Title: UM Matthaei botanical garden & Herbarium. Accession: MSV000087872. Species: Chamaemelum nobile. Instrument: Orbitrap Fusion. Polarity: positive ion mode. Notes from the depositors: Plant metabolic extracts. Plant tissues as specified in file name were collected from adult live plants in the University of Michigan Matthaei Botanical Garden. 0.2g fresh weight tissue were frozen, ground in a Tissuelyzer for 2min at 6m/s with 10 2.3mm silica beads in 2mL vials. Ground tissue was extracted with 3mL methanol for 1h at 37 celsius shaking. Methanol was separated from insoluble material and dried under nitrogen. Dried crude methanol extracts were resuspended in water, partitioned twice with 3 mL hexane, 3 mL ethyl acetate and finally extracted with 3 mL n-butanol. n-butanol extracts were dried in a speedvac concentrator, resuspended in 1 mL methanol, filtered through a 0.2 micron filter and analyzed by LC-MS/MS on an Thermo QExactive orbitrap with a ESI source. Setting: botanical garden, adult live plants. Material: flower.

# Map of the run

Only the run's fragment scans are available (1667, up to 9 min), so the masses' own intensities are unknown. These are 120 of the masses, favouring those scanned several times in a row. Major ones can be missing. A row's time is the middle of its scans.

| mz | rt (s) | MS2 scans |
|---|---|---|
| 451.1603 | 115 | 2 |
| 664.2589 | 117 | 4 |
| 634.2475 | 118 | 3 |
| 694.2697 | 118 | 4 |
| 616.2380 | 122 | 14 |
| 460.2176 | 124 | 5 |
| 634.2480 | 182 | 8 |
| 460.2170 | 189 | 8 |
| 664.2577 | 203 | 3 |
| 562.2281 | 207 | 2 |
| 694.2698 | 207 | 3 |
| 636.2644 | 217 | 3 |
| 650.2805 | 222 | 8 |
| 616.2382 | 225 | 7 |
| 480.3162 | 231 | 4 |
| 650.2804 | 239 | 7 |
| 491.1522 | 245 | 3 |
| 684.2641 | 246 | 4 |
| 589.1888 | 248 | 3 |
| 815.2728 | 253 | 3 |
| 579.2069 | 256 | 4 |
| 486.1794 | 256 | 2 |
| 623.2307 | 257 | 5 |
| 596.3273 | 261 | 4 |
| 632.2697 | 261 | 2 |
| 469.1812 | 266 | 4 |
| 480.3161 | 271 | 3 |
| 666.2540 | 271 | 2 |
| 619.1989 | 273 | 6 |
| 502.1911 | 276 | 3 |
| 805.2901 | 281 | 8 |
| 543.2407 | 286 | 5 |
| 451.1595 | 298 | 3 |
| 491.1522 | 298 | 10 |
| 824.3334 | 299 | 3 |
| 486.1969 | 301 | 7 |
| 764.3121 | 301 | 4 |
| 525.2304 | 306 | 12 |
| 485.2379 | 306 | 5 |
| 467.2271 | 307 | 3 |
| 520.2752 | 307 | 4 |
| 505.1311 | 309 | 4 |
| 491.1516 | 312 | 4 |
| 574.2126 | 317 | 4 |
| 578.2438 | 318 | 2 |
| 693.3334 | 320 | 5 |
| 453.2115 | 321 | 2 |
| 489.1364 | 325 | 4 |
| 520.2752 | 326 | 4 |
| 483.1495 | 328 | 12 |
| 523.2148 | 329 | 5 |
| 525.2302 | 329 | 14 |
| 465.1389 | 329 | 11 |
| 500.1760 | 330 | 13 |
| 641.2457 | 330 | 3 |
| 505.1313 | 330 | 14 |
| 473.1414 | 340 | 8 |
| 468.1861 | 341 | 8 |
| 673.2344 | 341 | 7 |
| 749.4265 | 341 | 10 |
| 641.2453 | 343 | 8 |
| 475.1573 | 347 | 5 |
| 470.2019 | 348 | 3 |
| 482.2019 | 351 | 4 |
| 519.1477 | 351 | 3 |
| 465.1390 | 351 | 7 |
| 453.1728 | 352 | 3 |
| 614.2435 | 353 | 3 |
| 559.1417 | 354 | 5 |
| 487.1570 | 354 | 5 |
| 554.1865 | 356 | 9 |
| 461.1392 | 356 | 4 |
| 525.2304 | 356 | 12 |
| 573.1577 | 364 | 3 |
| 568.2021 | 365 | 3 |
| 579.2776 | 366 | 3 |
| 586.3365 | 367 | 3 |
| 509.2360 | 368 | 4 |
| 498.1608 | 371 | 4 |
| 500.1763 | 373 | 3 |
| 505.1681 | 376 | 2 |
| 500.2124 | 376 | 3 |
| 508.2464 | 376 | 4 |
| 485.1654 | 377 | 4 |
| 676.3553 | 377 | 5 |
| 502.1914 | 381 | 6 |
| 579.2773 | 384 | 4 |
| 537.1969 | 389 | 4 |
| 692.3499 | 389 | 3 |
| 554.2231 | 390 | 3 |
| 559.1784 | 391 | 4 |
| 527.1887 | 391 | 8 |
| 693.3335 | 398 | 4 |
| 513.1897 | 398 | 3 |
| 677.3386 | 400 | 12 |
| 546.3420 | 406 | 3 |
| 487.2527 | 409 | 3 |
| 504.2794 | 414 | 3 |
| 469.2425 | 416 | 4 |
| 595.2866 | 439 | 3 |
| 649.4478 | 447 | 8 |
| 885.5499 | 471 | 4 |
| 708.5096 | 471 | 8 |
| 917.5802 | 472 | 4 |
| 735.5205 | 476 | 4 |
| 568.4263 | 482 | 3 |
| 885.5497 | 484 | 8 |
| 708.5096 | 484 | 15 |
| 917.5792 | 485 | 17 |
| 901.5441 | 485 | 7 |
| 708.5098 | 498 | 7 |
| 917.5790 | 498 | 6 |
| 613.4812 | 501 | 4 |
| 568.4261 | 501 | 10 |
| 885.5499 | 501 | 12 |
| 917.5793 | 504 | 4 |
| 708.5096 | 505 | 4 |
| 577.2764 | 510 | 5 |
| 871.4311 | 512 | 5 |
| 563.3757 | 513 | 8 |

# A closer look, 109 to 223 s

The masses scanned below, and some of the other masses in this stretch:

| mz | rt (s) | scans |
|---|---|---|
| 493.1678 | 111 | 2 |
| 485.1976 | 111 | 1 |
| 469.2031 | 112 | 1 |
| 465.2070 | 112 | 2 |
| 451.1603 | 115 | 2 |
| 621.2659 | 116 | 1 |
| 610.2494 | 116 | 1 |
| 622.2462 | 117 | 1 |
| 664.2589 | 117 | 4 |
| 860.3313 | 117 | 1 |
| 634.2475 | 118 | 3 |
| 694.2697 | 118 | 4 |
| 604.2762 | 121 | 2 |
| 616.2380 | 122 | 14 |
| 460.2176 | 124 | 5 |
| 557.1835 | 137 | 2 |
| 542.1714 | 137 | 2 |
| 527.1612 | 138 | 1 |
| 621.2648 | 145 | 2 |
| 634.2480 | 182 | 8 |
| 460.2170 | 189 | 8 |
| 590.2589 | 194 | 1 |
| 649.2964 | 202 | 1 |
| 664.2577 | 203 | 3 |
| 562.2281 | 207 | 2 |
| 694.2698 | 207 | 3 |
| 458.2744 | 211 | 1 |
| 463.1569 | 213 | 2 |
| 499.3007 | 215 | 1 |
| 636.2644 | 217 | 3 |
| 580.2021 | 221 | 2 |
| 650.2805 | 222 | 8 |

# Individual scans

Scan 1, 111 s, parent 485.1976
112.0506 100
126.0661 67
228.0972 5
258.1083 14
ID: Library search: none. No confident formula. Low-mass fragments fit 126.0661 C5H8N3O+, 112.0506 C4H6N3O+.

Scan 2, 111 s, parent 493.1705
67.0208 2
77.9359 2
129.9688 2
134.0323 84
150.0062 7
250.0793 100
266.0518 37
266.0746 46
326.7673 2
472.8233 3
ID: Ion formula probably C24H29O11+. Another ion of the same compound would help confirm this.

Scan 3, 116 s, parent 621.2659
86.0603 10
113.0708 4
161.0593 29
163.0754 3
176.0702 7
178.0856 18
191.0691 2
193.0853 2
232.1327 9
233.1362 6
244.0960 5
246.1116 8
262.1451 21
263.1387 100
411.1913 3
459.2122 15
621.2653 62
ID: Ion formula probably C30H41N2O12+. Another ion of the same compound would help confirm this.
Fragment ions:
  86.0603 = C4H8NO+
  113.0708 = C5H9N2O+
  161.0593 = C10H9O2+
  176.0702 = C10H10NO2+
  178.0856 = C10H12NO2+
  232.1327 = C14H18NO2+
  244.0960 = C14H14NO3+
  246.1116 = C14H16NO3+
  262.1451 = C15H20NO3+
  263.1387 = C14H19N2O3+
  459.2122 = C24H31N2O7+
  621.2653 = C30H41N2O12+ precursor

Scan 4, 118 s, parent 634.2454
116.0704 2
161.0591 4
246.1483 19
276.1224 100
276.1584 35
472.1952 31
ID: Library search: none. Ranked ion formulas (unconfirmed): C38H36NO8+, score 0.16. Mass differences fit C6H10O5 to 472.1952.

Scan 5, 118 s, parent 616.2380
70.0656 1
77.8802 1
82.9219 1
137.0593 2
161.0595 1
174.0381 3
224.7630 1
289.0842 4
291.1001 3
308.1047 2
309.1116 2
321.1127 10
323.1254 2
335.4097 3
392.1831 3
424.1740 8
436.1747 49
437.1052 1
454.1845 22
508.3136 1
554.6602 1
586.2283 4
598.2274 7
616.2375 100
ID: Ion formula probably C31H38NO12+.
Fragment ions:
  309.1116 = C19H17O4+
  321.1127 = C20H17O4+
  424.1740 = C24H26NO6+
  436.1747 = C25H26NO6+
  586.2283 = C30H36NO11+ (CH2O lost)
  598.2274 = C31H36NO11+ (H2O lost)
  616.2375 = C31H38NO12+ precursor

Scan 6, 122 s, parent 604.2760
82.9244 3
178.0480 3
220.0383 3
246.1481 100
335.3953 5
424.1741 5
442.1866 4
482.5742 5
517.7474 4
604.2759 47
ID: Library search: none. Ranked ion formulas (unconfirmed): C31H42NO11+, score 0.25.

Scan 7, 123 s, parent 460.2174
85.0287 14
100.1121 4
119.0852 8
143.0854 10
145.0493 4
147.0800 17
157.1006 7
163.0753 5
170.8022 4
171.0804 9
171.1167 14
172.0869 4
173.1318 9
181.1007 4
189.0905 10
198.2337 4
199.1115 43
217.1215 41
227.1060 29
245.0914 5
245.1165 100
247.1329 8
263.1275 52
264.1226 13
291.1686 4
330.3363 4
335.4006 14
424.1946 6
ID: Ion C21H34NO10+, likely [M+NH4]+ of C21H30O10; structure open.
Fragment ions:
  85.0287 = C4H5O2+
  119.0852 = C9H11+
  143.0854 = C11H11+
  147.0800 = C10H11O+
  157.1006 = C12H13+
  163.0753 = C10H11O2+
  171.0804 = C12H11O+
  171.1167 = C13H15+
  173.1318 = C13H17+
  181.1007 = C14H13+
  189.0905 = C12H13O2+
  199.1115 = C14H15O+
  217.1215 = C14H17O2+
  227.1060 = C15H15O2+
  245.1165 = C15H17O3+
  247.1329 = C15H19O3+
  263.1275 = C15H19O4+
  264.1226 = C14H18NO4+

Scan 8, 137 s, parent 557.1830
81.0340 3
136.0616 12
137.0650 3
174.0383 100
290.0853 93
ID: Ion formula probably C20H36NaO16+. What was isolated is the M+2 isotope of that ion.

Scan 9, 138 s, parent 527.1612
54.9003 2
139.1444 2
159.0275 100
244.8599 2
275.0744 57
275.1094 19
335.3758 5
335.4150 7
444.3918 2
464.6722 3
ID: Ion formula probably C18H32NaO16+. A better scan would help confirm this.
Fragment ions:
  159.0275 = C4H8NaO5+
  275.0744 = C9H16NaO8+
  275.1094 = C10H20NaO7+

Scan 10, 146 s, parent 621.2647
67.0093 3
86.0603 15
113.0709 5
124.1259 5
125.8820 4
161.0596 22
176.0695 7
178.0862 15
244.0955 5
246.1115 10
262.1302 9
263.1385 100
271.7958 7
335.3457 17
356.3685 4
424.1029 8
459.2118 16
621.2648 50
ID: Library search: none. No confident formula. Mass differences fit C6H10O5 to 459.2118. Low-mass fragments fit 113.0709 C5H9N2O+, 86.0603 C4H8NO+.

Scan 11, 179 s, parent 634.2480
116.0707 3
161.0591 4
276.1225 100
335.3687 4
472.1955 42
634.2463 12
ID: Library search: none. Ranked ion formulas (unconfirmed): C31H40NO13+, score 0.51; C29H41NNaO13+, score 0.15; C24H45NO16P+, score 0.15. Under C31H40NO13+: fragment formulas: 472.1955 C25H30NO8+, 276.1225 C15H18NO4+. Mass differences fit C6H10O5 to 472.1955.

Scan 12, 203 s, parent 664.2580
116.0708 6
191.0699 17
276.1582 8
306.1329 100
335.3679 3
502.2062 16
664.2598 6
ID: Ion formula probably C32H42NO14+.
Fragment ions:
  116.0708 = C5H10NO2+
  191.0699 = C11H11O3+
  306.1329 = C16H20NO5+
  502.2062 = C26H32NO9+
  664.2598 = C32H42NO14+ precursor

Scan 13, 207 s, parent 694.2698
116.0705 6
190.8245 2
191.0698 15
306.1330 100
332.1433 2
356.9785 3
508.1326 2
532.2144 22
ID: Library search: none. Ranked ion formulas (unconfirmed): C33H44NO15+, score 0.54. Under C33H44NO15+: fragment formulas: 306.1330 C16H20NO5+, 191.0698 C11H11O3+.

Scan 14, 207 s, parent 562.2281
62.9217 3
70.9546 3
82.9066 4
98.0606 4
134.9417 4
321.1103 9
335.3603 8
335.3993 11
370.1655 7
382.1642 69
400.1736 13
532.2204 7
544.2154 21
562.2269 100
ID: Ion C28H36NO11+, likely [M+H]+ of C28H35NO11; structure open.
Fragment ions:
  98.0606 = C5H8NO+
  370.1655 = C21H24NO5+
  382.1642 = C22H24NO5+
  400.1736 = C19H28O9+•
  532.2204 = C27H34NO10+ (CH2O lost)
  544.2154 = C28H34NO10+ (H2O lost)
  562.2269 = C28H36NO11+ precursor

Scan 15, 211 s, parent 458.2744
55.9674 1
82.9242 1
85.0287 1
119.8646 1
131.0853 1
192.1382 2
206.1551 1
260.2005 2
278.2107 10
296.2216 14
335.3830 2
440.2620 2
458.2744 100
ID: Ion C23H40NO8+, likely [M+H]+ of C23H39NO8; structure open.
Candidates for C23H39NO8 [M+H]+, with the chance of each:
  OCC1OC(OC2CCC3C(C2)CN2CCC4CCC(O)CC4C2C3O)C(O)C(O)C1O, p=0.46
  not listed, p=0.54
Fragment ions:
  85.0287 = C4H5O2+
  131.0853 = C10H11+
  192.1382 = C12H18NO+
  206.1551 = C13H20NO+
  260.2005 = C17H26NO+
  278.2107 = C17H28NO2+
  296.2216 = C17H30NO3+
  458.2744 = C23H40NO8+ precursor

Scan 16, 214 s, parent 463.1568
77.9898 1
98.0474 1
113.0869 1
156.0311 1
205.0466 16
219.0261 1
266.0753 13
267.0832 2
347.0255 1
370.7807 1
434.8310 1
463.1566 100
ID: [M+Na]+ of C21H28O10; best candidate, uncertain: COc1cc(C(O)C(CO)Oc2c(OC)cc(C(O)C(O)CO)cc2OC)ccc1O.
Candidates for C21H28O10 [M+Na]+, with the chance of each:
  COc1cc(C(O)C(CO)Oc2c(OC)cc(C(O)C(O)CO)cc2OC)ccc1O, p=0.59
  not listed, p=0.41
Fragment ions:
  205.0466 = C9H10NaO4+
  219.0261 = C9H8NaO5+
  266.0753 = C11H15NaO6+•
  267.0832 = C11H16NaO6+
  463.1566 = C21H28NaO10+ precursor

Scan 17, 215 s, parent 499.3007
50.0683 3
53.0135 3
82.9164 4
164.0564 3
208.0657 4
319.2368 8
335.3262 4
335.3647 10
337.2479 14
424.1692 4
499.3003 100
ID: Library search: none. No confident formula. Mass differences fit C6H10O5 to 337.2479, C6H12O6 to 319.2368. Low-mass fragments fit 53.0135 C2HN2+.

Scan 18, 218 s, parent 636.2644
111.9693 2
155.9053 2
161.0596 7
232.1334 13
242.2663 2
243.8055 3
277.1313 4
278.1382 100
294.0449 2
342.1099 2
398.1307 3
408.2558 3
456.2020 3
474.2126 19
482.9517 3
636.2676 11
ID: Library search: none. Ranked ion formulas (unconfirmed): C31H42NO13+, score 0.58. Top candidate: [M+NH4]+ of C31H38O13. Under C31H42NO13+: assigned product ions: 474.2126 C25H32NO8+, 278.1382 C15H20NO4+, 232.1334 C14H18NO2+, 161.0596 C10H9O2+. Mass differences fit C6H10O5 to 474.2126.

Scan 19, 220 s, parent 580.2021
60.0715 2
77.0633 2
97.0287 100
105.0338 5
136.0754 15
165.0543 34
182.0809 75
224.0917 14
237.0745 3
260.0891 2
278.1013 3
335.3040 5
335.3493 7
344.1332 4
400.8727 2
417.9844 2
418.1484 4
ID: Ion formula probably C27H34NO13+.
Fragment ions:
  97.0287 = C5H5O2+
  105.0338 = C7H5O+
  136.0754 = C8H10NO+
  165.0543 = C9H9O3+
  182.0809 = C9H12NO3+
  224.0917 = C11H14NO4+
  418.1484 = C21H24NO8+

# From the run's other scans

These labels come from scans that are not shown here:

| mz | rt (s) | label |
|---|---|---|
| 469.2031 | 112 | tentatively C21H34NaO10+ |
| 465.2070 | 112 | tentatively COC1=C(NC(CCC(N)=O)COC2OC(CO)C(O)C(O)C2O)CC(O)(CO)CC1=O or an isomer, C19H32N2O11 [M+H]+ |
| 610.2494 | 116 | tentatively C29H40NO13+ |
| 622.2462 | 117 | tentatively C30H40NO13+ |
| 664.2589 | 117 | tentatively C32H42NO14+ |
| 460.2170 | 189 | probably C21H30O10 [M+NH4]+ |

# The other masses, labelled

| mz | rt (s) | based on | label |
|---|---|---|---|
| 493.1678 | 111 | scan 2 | tentatively C24H29O11+ |
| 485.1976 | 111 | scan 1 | unlabelled |
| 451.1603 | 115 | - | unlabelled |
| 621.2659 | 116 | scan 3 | tentatively C30H41N2O12+ |
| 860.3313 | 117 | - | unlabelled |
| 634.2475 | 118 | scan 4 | unlabelled |
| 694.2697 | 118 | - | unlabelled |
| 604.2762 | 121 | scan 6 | unlabelled |
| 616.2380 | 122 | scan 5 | tentatively C31H38NO12+ |
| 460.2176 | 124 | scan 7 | probably C21H30O10 [M+NH4]+ |
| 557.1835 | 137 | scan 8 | perhaps an isotope peak of C20H36NaO16+ |
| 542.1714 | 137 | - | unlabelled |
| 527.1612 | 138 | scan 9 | tentatively C18H32NaO16+ |
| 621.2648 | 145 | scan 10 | unlabelled |
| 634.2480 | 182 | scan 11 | unlabelled |
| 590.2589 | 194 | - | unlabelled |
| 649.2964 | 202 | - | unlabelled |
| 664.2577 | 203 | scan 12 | tentatively C32H42NO14+ |
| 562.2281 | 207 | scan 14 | probably C28H35NO11 [M+H]+ |
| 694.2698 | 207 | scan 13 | unlabelled |
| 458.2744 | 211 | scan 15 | probably C23H39NO8 [M+H]+ |
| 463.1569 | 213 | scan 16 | tentatively COc1cc(C(O)C(CO)Oc2c(OC)cc(C(O)C(O)CO)cc2OC)ccc1O, C21H28O10 [M+Na]+ |
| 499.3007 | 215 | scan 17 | unlabelled |
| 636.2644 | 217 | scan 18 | unlabelled |
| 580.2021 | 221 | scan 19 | tentatively C27H34NO13+ |
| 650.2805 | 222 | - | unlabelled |